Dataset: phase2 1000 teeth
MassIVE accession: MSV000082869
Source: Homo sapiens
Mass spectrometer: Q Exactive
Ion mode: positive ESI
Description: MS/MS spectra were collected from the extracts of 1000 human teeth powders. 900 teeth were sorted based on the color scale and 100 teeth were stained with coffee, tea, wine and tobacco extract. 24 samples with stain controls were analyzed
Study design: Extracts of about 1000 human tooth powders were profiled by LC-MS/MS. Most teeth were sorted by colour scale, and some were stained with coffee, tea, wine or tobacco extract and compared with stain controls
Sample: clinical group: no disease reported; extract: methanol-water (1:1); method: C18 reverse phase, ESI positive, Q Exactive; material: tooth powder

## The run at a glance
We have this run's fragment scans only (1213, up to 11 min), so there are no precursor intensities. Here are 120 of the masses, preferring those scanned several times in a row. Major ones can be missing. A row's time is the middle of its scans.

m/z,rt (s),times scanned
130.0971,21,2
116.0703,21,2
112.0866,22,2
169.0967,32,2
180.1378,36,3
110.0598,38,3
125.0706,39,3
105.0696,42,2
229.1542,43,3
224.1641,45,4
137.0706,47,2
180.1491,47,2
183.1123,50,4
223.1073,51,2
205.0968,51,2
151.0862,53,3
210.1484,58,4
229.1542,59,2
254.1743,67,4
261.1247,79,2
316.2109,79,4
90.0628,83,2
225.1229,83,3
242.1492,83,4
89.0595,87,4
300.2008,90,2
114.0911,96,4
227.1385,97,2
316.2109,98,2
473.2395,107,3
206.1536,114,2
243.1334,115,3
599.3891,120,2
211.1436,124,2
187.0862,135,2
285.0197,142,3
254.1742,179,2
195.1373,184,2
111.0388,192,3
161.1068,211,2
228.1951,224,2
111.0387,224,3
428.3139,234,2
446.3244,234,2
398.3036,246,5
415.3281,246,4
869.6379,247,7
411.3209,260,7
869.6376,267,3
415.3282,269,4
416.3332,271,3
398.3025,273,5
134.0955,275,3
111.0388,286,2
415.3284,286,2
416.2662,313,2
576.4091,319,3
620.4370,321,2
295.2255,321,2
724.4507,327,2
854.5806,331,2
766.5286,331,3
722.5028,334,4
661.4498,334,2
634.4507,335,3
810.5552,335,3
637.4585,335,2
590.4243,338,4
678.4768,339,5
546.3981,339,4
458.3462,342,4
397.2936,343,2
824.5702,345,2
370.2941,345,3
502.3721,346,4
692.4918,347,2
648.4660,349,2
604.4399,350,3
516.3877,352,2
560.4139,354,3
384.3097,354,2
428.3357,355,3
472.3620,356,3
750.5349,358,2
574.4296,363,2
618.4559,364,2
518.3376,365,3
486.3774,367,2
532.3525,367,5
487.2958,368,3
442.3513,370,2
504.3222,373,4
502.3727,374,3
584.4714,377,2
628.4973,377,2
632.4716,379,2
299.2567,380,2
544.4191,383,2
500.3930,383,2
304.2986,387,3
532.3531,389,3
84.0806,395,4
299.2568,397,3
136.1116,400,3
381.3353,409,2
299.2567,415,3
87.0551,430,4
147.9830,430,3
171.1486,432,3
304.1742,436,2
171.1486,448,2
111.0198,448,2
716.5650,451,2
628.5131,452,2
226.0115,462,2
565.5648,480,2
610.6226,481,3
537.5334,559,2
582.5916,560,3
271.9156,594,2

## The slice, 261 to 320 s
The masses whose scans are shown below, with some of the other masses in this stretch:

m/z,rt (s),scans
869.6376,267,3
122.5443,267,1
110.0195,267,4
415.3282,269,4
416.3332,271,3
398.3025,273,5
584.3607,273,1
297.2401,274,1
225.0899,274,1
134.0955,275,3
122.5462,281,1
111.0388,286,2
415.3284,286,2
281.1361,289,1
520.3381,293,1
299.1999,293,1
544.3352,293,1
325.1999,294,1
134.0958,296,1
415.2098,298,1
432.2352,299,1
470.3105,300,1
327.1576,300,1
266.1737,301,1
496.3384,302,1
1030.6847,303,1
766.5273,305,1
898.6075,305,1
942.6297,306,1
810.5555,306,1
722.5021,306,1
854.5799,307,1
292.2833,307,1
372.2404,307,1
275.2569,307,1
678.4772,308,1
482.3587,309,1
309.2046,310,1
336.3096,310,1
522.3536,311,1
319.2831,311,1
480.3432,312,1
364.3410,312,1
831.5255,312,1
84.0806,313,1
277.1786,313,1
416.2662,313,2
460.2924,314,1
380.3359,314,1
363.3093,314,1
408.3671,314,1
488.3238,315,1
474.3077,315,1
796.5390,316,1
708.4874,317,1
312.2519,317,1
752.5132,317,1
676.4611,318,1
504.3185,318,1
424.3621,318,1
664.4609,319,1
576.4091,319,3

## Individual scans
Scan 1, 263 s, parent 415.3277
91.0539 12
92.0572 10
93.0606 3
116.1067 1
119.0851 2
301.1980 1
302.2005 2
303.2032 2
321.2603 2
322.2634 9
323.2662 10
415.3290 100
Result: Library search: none. Formula: undetermined. Fragments with one fitting formula: 119.0851 C9H11+, 116.1067 C6H14NO+, 91.0539 C7H7+.

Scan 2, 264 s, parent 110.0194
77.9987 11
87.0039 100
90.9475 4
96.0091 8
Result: Reads as inorganic or metal-containing ion. A better scan would help confirm this.

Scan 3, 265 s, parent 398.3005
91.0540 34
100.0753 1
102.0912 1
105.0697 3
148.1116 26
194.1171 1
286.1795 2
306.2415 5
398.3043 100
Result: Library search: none. Tentative formulas, best first: C21H40N3O4+ 0.64. Top candidate: [M+H]+ of C21H39N3O4. Assuming C21H40N3O4+: fragments: 306.2415 C19H32NO2+, 148.1116 C10H14N+, 105.0697 C8H9+, 91.0540 C7H7+.

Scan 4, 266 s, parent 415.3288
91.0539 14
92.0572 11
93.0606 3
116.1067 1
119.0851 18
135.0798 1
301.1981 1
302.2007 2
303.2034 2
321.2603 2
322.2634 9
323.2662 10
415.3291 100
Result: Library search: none. Tentative formulas, best first: C26H43N2O2+ 0.22. Fragments with one fitting formula: 119.0851 C9H11+, 91.0539 C7H7+.

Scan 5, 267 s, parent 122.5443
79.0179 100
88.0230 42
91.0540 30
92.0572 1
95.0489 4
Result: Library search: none. Formula: undetermined.

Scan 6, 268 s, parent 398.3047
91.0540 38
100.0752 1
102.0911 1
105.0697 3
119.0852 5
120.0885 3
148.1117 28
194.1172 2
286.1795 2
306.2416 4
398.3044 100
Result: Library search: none. Tentative formulas, best first: C26H40NO2+ 0.75. Assuming C26H40NO2+: fragments: 306.2416 C19H32NO2+, 286.1795 C18H24NO2+, 194.1172 C11H16NO2+, 148.1117 C10H14N+, 119.0852 C9H11+, 105.0697 C8H9+, 91.0540 C7H7+.

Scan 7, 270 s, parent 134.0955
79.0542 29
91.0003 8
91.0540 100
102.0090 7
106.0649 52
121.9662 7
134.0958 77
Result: Best ion formula, uncertain: C9H12N+.
Peak assignments:
m/z 79.0542 C6H7+
m/z 91.0540 C7H7+
m/z 106.0649 C7H8N+
m/z 134.0958 C9H12N+ precursor
Possible structures for C9H13NO [M+H-H2O]+ (probability):
ethylamino(phenyl)methanol, CCNC(O)c1ccccc1 (0.13)
Cathine, CC(N)C(O)c1ccccc1 (0.06)
N-Benzylethanolamine, OCCNCc1ccccc1 (0.04)
other (0.77)

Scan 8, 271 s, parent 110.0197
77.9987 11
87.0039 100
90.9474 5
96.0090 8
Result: Reads as inorganic or metal-containing ion. A better scan would help confirm this.

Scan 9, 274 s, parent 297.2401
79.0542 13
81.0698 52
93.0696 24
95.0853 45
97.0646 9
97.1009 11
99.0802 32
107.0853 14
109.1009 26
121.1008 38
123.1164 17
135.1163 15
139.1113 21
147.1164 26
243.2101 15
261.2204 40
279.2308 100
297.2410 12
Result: Ion formula C18H33O3+; adduct and structure open.
Peak assignments:
m/z 79.0542 C6H7+
m/z 81.0698 C6H9+
m/z 93.0696 C7H9+
m/z 95.0853 C7H11+
m/z 97.0646 C6H9O+
m/z 97.1009 C7H13+
m/z 99.0802 C6H11O+
m/z 107.0853 C8H11+
m/z 109.1009 C8H13+
m/z 121.1008 C9H13+
m/z 123.1164 C9H15+
m/z 135.1163 C10H15+
m/z 139.1113 C9H15O+
m/z 147.1164 C11H15+
m/z 243.2101 C18H27+
m/z 261.2204 C18H29O+
m/z 279.2308 C18H31O2+
m/z 297.2410 C18H33O3+ precursor

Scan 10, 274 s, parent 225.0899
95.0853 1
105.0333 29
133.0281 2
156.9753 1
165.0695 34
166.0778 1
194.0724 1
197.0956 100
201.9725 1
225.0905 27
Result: Ion formula C15H13O2+; adduct and structure open.
Peak assignments:
m/z 105.0333 C7H5O+
m/z 165.0695 C13H9+
m/z 197.0956 C14H13O+
m/z 225.0905 C15H13O2+ precursor

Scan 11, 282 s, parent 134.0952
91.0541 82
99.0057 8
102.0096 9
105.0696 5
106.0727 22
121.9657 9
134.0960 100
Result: Ion formula C9H12N+; adduct and structure open.
Peak assignments:
m/z 91.0541 C7H7+
m/z 105.0696 C8H9+
m/z 134.0960 C9H12N+ precursor

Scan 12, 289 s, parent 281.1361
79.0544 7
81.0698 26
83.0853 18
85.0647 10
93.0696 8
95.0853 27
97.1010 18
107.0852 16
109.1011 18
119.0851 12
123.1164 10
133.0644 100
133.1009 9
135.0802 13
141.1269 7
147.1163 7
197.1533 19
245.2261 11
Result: Ion formula C15H21O5+; adduct and structure open.
Peak assignments:
m/z 79.0544 C6H7+
m/z 81.0698 C6H9+
m/z 83.0853 C6H11+
m/z 85.0647 C5H9O+
m/z 93.0696 C7H9+
m/z 95.0853 C7H11+
m/z 97.1010 C7H13+
m/z 107.0852 C8H11+
m/z 109.1011 C8H13+
m/z 119.0851 C9H11+
m/z 123.1164 C9H15+
m/z 133.0644 C9H9O+
m/z 133.1009 C10H13+
m/z 135.0802 C9H11O+
m/z 141.1269 C9H17O+
m/z 147.1163 C11H15+
m/z 197.1533 C12H21O2+

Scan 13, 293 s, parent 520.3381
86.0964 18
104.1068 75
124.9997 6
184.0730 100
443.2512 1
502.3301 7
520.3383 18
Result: [M+H]+ of LPC 18:2, C26H50NO7P (rule-based lipid annotation).
Peak assignments:
m/z 86.0964 C5H12N+
m/z 104.1068 C5H14NO+
m/z 124.9997 C2H6O4P+
m/z 184.0730 C5H15NO4P+
m/z 502.3301 C26H49NO6P+
m/z 520.3383 C26H51NO7P+ precursor

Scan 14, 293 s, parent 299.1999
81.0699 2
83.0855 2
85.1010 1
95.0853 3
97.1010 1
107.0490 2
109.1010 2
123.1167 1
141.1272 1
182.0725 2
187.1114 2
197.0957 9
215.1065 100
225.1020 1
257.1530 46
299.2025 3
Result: Best ion formula, uncertain: C20H27O2+.
Peak assignments:
m/z 197.0957 C14H13O+
m/z 215.1065 C14H15O2+
m/z 257.1530 C17H21O2+
m/z 299.2025 C20H27O2+ precursor

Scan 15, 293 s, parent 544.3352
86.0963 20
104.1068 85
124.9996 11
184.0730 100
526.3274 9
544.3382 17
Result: Tentatively the lipid LPC 20:4 (C28H50NO7P, [M+H]+).
Peak assignments:
m/z 86.0963 C5H12N+
m/z 104.1068 C5H14NO+
m/z 124.9996 C2H6O4P+
m/z 184.0730 C5H15NO4P+
m/z 526.3274 C28H49NO6P+
m/z 544.3382 C28H51NO7P+ precursor

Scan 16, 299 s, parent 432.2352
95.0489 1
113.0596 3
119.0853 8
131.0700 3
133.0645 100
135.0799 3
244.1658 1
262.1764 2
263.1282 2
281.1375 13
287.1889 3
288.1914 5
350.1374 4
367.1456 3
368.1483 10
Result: Ion C24H34NO6+, likely [M+NH4]+ of C24H30O6; structure open. Class: Benzene and substituted derivatives.
Peak assignments:
m/z 119.0853 C9H11+
m/z 133.0645 C9H9O+
m/z 281.1375 C15H21O5+
Possible structures for C24H30O6 [M+NH4]+ (probability):
Dimethyldibenzylidene sorbitol, Cc1ccc(C2OC3COC(c4ccc(C)c(C)c4)OC3C(C(O)CO)O2)cc1C (0.22)
Cc1ccc(C2OCC(C(O)C(O)C3COC(c4ccc(C)c(C)c4)O3)O2)cc1C (0.07)
CCc1ccc(C2OC3COC(c4ccc(CC)cc4)OC3C(C(O)CO)O2)cc1 (0.06)
Cc1cc(C)cc(C2OC3COC(c4cc(C)cc(C)c4)OC3C(C(O)CO)O2)c1 (0.05)
other (0.60)

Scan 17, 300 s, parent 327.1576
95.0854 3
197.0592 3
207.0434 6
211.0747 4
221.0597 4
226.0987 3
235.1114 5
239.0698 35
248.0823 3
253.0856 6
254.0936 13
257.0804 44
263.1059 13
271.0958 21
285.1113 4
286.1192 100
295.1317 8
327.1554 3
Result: Ion formula C20H23O4+; adduct and structure open.
Peak assignments:
m/z 211.0747 C14H11O2+
m/z 235.1114 C17H15O+
m/z 239.0698 C15H11O3+
m/z 253.0856 C16H13O3+
m/z 254.0936 C16H14O3+•
m/z 257.0804 C15H13O4+
m/z 263.1059 C18H15O2+
m/z 271.0958 C16H15O4+
m/z 285.1113 C17H17O4+
m/z 286.1192 C17H18O4+•
m/z 295.1317 C19H19O3+
m/z 327.1554 C20H23O4+ precursor

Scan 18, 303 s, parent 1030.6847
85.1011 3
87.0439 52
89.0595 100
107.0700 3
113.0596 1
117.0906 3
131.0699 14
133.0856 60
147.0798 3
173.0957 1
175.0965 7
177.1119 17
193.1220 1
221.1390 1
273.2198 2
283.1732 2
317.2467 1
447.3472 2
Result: [M+NH4]+ of C51H96O19, probably CCCCCCCCCc1ccc(OCCOCCOCCOCCOCCOCCOCCOCCOCCOCCOCCOCCOCCOCCOCCOCCOCCOCCO)cc1.
Peak assignments:
m/z 87.0439 C4H7O2+
m/z 89.0595 C4H9O2+ (piece *CCOCCO)
m/z 131.0699 C6H11O3+
m/z 133.0856 C6H13O3+ (piece *CCOCCOCCO)
m/z 175.0965 C8H15O4+
m/z 177.1119 C8H17O4+ (piece *CCOCCOCCOCCO)
Possible structures for C51H96O19 [M+NH4]+ (probability):
CCCCCCCCCc1ccc(OCCOCCOCCOCCOCCOCCOCCOCCOCCOCCOCCOCCOCCOCCOCCOCCOCCOCCO)cc1 (0.72)
other (0.28)

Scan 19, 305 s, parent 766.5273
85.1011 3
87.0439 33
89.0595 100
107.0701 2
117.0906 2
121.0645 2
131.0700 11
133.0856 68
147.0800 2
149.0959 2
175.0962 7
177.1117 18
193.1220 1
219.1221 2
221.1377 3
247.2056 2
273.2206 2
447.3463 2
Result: [M+NH4]+ of C39H72O13; best candidate, uncertain: CCCCCCCCCc1ccc(OCCOCCOCCOCCOCCOCCOCCOCCOCCOCCOCCOCCO)cc1.
Peak assignments:
m/z 87.0439 C4H7O2+
m/z 89.0595 C4H9O2+
m/z 131.0700 C6H11O3+
m/z 133.0856 C6H13O3+
m/z 175.0962 C8H15O4+
m/z 177.1117 C8H17O4+
Possible structures for C39H72O13 [M+NH4]+ (probability):
CCCCCCCCCc1ccc(OCCOCCOCCOCCOCCOCCOCCOCCOCCOCCOCCOCCO)cc1 (0.54)
other (0.46)

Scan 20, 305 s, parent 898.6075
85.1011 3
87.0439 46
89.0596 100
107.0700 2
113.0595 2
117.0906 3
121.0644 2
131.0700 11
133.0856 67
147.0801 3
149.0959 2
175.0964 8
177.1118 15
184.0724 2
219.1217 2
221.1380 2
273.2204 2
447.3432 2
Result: Ion C45H88NO16+, likely [M+NH4]+ of C45H84O16; structure open.
Peak assignments:
m/z 87.0439 C4H7O2+
m/z 89.0596 C4H9O2+
m/z 131.0700 C6H11O3+
m/z 133.0856 C6H13O3+
m/z 175.0964 C8H15O4+
m/z 177.1118 C8H17O4+
Possible structures for C45H84O16 [M+NH4]+ (probability):
CCCCCCCCCc1ccc(OCCOCCOCCOCCOCCOCCOCCOCCOCCOCCOCCOCCOCCOCCOCCO)cc1 (0.44)
CCCCCCC(C)(C)c1ccc(OCCOCCOCCOCCOCCOCCOCCOCCOCCOCCOCCOCCOCCOCCOCCO)cc1 (0.07)
CCC(C)CCC(CC)c1ccc(OCCOCCOCCOCCOCCOCCOCCOCCOCCOCCOCCOCCOCCOCCOCCO)cc1 (0.05)
CCCCCCCCCc1ccccc1OCCOCCOCCOCCOCCOCCOCCOCCOCCOCCOCCOCCOCCOCCOCCO (0.04)
other (0.40)

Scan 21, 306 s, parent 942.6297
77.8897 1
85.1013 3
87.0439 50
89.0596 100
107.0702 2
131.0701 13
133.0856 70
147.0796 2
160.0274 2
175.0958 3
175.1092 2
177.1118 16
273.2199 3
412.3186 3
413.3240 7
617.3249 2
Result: Ion C47H92NO17+, likely [M+NH4]+ of C47H88O17; structure open.
Peak assignments:
m/z 87.0439 C4H7O2+
m/z 89.0596 C4H9O2+
m/z 131.0701 C6H11O3+
m/z 133.0856 C6H13O3+
m/z 177.1118 C8H17O4+
m/z 413.3240 C24H45O5+
Possible structures for C47H88O17 [M+NH4]+ (probability):
CCCCCCCCCc1ccc(OCCOCCOCCOCCOCCOCCOCCOCCOCCOCCOCCOCCOCCOCCOCCOCCO)cc1 (0.50)
CCCCCCC(C)(C)c1ccc(OCCOCCOCCOCCOCCOCCOCCOCCOCCOCCOCCOCCOCCOCCOCCOCCO)cc1 (0.04)
CCCC(C)(CC(C)C)c1ccc(OCCOCCOCCOCCOCCOCCOCCOCCOCCOCCOCCOCCOCCOCCOCCOCCO)cc1 (0.04)
CCCCCC(C)(CC)c1ccc(OCCOCCOCCOCCOCCOCCOCCOCCOCCOCCOCCOCCOCCOCCOCCOCCO)cc1 (0.03)
other (0.39)

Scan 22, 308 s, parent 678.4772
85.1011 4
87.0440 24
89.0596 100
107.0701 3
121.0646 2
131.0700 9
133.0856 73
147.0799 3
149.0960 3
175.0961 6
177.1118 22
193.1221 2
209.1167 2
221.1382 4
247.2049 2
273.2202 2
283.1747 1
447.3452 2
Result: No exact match. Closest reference: Nonoxynol-9, CCCCCCCCCc1ccc(OCCOCCOCCOCCOCCOCCOCCOCCOCCO)cc1 ([M+NH4]+ 634.4525), shifted by +44.0262 (+C2H4O). Likely C35H64O11, observed as [M+NH4]+. The scaffold is a hypothesis.
Peak assignments:
m/z 85.1011 C6H13+
m/z 87.0440 C4H7O2+
m/z 89.0596 C4H9O2+
m/z 107.0701 C4H11O3+
m/z 121.0646 C8H9O+
m/z 131.0700 C6H11O3+
m/z 133.0856 C6H13O3+
m/z 147.0799 C10H11O+
m/z 149.0960 C10H13O+
m/z 175.0961 C8H15O4+
m/z 177.1118 C8H17O4+
m/z 193.1221 C12H17O2+
m/z 209.1167 C12H17O3+
m/z 221.1382 C10H21O5+
m/z 247.2049 C17H27O+
m/z 273.2202 C19H29O+

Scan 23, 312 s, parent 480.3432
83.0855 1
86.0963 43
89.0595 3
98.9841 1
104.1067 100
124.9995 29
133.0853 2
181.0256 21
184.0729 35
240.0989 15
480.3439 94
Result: Ion formula C24H51NO6P+; adduct and structure open. Class: Glycerophospholipids.
Peak assignments:
m/z 86.0963 C5H12N+
m/z 104.1067 C5H14NO+
m/z 124.9995 C2H6O4P+
m/z 181.0256 C5H10O5P+
m/z 184.0729 C5H15NO4P+
m/z 240.0989 C8H19NO5P+
m/z 480.3439 C24H51NO6P+ precursor

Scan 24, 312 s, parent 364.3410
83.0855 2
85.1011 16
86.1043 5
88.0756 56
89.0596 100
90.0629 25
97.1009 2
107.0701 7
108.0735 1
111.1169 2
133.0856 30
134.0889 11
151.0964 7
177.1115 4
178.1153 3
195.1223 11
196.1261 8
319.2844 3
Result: Ion formula C20H46NO4+; adduct and structure open. Class: Organooxygen compounds.
Peak assignments:
m/z 85.1011 C6H13+
m/z 107.0701 C4H11O3+
m/z 151.0964 C6H15O4+

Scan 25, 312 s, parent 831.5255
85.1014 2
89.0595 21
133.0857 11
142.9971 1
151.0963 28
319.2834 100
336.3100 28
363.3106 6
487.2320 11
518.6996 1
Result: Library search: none. Formula: undetermined. Fragments with one fitting formula: 151.0963 C6H15O4+, 133.0857 C6H13O3+, 89.0595 C4H9O2+.

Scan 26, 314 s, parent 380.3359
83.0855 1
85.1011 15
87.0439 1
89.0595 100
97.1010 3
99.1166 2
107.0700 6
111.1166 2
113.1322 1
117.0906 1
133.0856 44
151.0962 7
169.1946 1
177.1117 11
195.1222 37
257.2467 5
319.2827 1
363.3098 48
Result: Likely 3,6,9,12-Tetraoxatetracosan-1-ol, CCCCCCCCCCCCOCCOCCOCCOCCO or a close isomer (C20H42O5, [M+NH4]+).
Peak assignments:
m/z 85.1011 C6H13+
m/z 107.0700 C4H11O3+
m/z 151.0962 C6H15O4+
m/z 195.1222 C8H19O5+
m/z 363.3098 C20H43O5+

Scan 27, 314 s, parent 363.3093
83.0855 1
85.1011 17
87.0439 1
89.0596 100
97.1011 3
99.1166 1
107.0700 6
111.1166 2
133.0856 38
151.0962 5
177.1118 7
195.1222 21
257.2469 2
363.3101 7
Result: Appears at about the same time as scan 26, and together they fit one molecule, C20H42O5, as [M+NH4]+ there and [M+H]+ here. That would make the ion C20H43O5+.
Peak assignments:
m/z 85.1011 C6H13+
m/z 107.0700 C4H11O3+
m/z 151.0962 C6H15O4+
m/z 195.1222 C8H19O5+
m/z 363.3101 C20H43O5+ precursor

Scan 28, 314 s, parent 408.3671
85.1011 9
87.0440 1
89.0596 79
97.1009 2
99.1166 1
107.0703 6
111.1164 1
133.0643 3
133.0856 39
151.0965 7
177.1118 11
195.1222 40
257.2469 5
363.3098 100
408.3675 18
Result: Tentatively 2-[2-[2-(2-tetradecoxyethoxy)ethoxy]ethoxy]ethanol, CCCCCCCCCCCCCCOCCOCCOCCOCCO or a related isomer (C22H46O5, [M+NH4]+).
Peak assignments:
m/z 85.1011 C6H13+
m/z 107.0703 C4H11O3+
m/z 151.0965 C6H15O4+
m/z 195.1222 C8H19O5+
m/z 363.3098 C20H43O5+
m/z 408.3675 C22H50NO5+ precursor
Possible structures for C22H46O5 [M+NH4]+ (probability):
2-[2-[2-(2-tetradecoxyethoxy)ethoxy]ethoxy]ethanol, CCCCCCCCCCCCCCOCCOCCOCCOCCO (0.24)
other (0.76)

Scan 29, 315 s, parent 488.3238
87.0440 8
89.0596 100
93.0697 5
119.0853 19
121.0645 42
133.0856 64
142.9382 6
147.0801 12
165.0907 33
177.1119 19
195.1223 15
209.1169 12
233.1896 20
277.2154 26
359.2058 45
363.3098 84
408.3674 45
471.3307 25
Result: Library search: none. Formula: undetermined. Precursor loses SO3 to 408.3674. Fragments with one fitting formula: 133.0856 C6H13O3+, 121.0645 C8H9O+, 119.0853 C9H11+, 89.0596 C4H9O2+, 87.0440 C4H7O2+.

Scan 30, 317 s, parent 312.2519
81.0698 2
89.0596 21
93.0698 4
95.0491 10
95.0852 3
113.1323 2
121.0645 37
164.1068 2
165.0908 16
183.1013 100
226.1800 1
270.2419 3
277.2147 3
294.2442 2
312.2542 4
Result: Ion formula C18H34NO3+; adduct and structure open.
Peak assignments:
m/z 93.0698 C7H9+
m/z 95.0491 C6H7O+
m/z 121.0645 C8H9O+
m/z 165.0908 C10H13O2+
m/z 183.1013 C10H15O3+
m/z 312.2542 C18H34NO3+ precursor

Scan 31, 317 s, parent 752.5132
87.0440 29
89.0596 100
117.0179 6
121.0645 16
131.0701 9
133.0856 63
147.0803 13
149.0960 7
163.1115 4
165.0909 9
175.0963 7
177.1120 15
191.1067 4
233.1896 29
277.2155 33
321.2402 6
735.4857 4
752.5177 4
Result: [M+NH4]+ of C38H70O13; best candidate, uncertain: CC(C)(C)CC(C)(C)c1ccc(OCCOCCOCCOCCOCCOCCOCCOCCOCCOCCOCCOCCO)cc1.
Peak assignments:
m/z 87.0440 C4H7O2+
m/z 89.0596 C4H9O2+
m/z 117.0179 C4H5O4+
m/z 121.0645 C8H9O+
m/z 131.0701 C6H11O3+
m/z 133.0856 C6H13O3+
m/z 147.0803 C10H11O+
m/z 149.0960 C10H13O+
m/z 163.1115 C11H15O+
m/z 165.0909 C10H13O2+
m/z 175.0963 C8H15O4+
m/z 177.1120 C8H17O4+
m/z 233.1896 C16H25O+
m/z 277.2155 C18H29O2+
m/z 321.2402 C20H33O3+
m/z 752.5177 C38H74NO13+ precursor
Possible structures for C38H70O13 [M+NH4]+ (probability):
CC(C)(C)CC(C)(C)c1ccc(OCCOCCOCCOCCOCCOCCOCCOCCOCCOCCOCCOCCO)cc1 (0.59)
CCCCCCCCc1ccc(OCCOCCOCCOCCOCCOCCOCCOCCOCCOCCOCCOCCO)cc1 (0.08)
other (0.33)

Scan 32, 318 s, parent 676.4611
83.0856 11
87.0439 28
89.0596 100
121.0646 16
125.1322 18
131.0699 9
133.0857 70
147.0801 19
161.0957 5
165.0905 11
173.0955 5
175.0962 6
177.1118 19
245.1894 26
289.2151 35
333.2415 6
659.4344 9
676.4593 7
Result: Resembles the [M+NH4]+ spectrum of Nonoxynol-9 (CCCCCCCCCc1ccc(OCCOCCOCCOCCOCCOCCOCCOCCOCCO)cc1, m/z 634.4525); the precursor differs by +C2H2O. Formula C35H62O11, [M+NH4]+. The formula is firmer than the structure.
Peak assignments:
m/z 87.0439 C4H7O2+
m/z 89.0596 C4H9O2+
m/z 121.0646 C8H9O+
m/z 131.0699 C6H11O3+
m/z 133.0857 C6H13O3+
m/z 147.0801 C10H11O+
m/z 161.0957 C11H13O+
m/z 165.0905 C10H13O2+
m/z 175.0962 C8H15O4+
m/z 177.1118 C8H17O4+
m/z 289.2151 C19H29O2+
m/z 333.2415 C21H33O3+
m/z 659.4344 C35H63O11+
m/z 676.4593 C35H66NO11+ precursor

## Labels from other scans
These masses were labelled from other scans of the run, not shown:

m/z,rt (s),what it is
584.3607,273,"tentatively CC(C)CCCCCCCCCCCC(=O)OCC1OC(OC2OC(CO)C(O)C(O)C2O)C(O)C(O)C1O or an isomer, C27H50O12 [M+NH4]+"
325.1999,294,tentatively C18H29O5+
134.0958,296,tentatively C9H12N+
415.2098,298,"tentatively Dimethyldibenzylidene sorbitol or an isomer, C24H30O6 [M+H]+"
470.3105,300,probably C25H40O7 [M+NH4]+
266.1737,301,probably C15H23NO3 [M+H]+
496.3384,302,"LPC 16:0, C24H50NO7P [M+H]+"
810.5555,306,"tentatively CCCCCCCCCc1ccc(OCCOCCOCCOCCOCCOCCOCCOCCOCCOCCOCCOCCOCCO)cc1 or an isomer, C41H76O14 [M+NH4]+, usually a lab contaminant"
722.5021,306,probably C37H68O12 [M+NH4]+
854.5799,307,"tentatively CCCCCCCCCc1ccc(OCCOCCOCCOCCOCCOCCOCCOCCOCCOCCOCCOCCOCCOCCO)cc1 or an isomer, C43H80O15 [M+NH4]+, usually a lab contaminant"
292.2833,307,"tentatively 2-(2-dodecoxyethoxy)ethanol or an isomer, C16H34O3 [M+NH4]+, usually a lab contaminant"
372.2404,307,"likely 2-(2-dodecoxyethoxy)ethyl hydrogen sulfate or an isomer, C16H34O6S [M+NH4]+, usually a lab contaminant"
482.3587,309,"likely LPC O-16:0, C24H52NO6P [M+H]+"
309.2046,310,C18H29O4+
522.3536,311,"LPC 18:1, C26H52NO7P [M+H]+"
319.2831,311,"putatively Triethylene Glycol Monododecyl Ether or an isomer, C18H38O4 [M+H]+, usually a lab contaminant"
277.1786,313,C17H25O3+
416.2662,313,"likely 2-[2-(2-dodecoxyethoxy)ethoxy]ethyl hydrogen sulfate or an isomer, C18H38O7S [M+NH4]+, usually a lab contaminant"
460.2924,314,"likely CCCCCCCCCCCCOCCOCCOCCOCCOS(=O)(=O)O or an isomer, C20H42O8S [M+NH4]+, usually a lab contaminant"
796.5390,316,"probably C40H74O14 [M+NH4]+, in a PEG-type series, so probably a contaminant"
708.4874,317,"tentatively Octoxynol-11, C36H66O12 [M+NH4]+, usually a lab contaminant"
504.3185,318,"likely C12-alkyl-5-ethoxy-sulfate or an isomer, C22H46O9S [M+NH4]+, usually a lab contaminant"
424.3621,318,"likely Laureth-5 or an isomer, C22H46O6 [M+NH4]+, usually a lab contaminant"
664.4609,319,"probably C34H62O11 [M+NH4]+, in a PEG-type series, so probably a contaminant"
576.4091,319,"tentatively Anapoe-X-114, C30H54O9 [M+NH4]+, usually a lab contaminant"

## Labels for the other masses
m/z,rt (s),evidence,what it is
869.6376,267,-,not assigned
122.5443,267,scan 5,not assigned
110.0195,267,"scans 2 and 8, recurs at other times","probably an inorganic or metal-containing ion (perhaps background, or a peak's tail)"
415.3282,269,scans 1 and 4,not assigned
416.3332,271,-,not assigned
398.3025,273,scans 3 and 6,not assigned
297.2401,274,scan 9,C18H33O3+
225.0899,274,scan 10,C15H13O2+
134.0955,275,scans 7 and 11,tentatively C9H12N+
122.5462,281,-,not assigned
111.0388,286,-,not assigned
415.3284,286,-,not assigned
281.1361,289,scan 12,C15H21O5+
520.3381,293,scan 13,"LPC 18:2, C26H50NO7P [M+H]+"
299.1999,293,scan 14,tentatively C20H27O2+
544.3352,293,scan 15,"tentatively LPC 20:4, C28H50NO7P [M+H]+"
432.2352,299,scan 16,probably C24H30O6 [M+NH4]+
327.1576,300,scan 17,C20H23O4+
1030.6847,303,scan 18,"likely CCCCCCCCCc1ccc(OCCOCCOCCOCCOCCOCCOCCOCCOCCOCCOCCOCCOCCOCCOCCOCCOCCOCCO)cc1, C51H96O19 [M+NH4]+, usually a lab contaminant"
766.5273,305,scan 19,"tentatively CCCCCCCCCc1ccc(OCCOCCOCCOCCOCCOCCOCCOCCOCCOCCOCCOCCO)cc1, C39H72O13 [M+NH4]+, usually a lab contaminant"
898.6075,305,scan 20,probably C45H84O16 [M+NH4]+
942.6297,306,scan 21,probably C47H88O17 [M+NH4]+
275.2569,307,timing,"probably [M+H]+ of the molecule that gives 292.2833 (tentatively 2-(2-dodecoxyethoxy)ethanol or an isomer), usually a lab contaminant"
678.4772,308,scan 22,probably C35H64O11 [M+NH4]+
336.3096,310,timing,"probably [M+NH4]+ of the molecule that gives 319.2831 (putatively Triethylene Glycol Monododecyl Ether or an isomer), usually a lab contaminant"
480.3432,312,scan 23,C24H51NO6P+
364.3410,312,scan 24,C20H46NO4+
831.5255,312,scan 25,not assigned
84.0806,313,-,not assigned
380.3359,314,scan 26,"likely 3,6,9,12-Tetraoxatetracosan-1-ol or an isomer, C20H42O5 [M+NH4]+, usually a lab contaminant"
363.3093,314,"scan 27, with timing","probably [M+H]+ of the molecule that gives 380.3359 (likely 3,6,9,12-Tetraoxatetracosan-1-ol or an isomer), usually a lab contaminant"
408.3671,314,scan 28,"tentatively 2-[2-[2-(2-tetradecoxyethoxy)ethoxy]ethoxy]ethanol or an isomer, C22H46O5 [M+NH4]+, usually a lab contaminant"
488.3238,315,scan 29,not assigned
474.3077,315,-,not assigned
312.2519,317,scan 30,C18H34NO3+
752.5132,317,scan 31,"tentatively CC(C)(C)CC(C)(C)c1ccc(OCCOCCOCCOCCOCCOCCOCCOCCOCCOCCOCCOCCO)cc1, C38H70O13 [M+NH4]+, usually a lab contaminant"
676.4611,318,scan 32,probably C35H62O11 [M+NH4]+

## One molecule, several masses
- At 307 s, 2 masses probably come from one molecule, tentatively 2-(2-dodecoxyethoxy)ethanol or an isomer (C16H34O3), usually a lab contaminant: 292.2833 [M+NH4]+ and 275.2569 [M+H]+.
- At 311 s, 2 masses probably come from one molecule, putatively Triethylene Glycol Monododecyl Ether or an isomer (C18H38O4), usually a lab contaminant: 319.2831 [M+H]+ and 336.3096 [M+NH4]+.
- At 314 s, 2 masses probably come from one molecule, likely 3,6,9,12-Tetraoxatetracosan-1-ol or an isomer (C20H42O5), usually a lab contaminant: 380.3359 [M+NH4]+ and 363.3093 [M+H]+.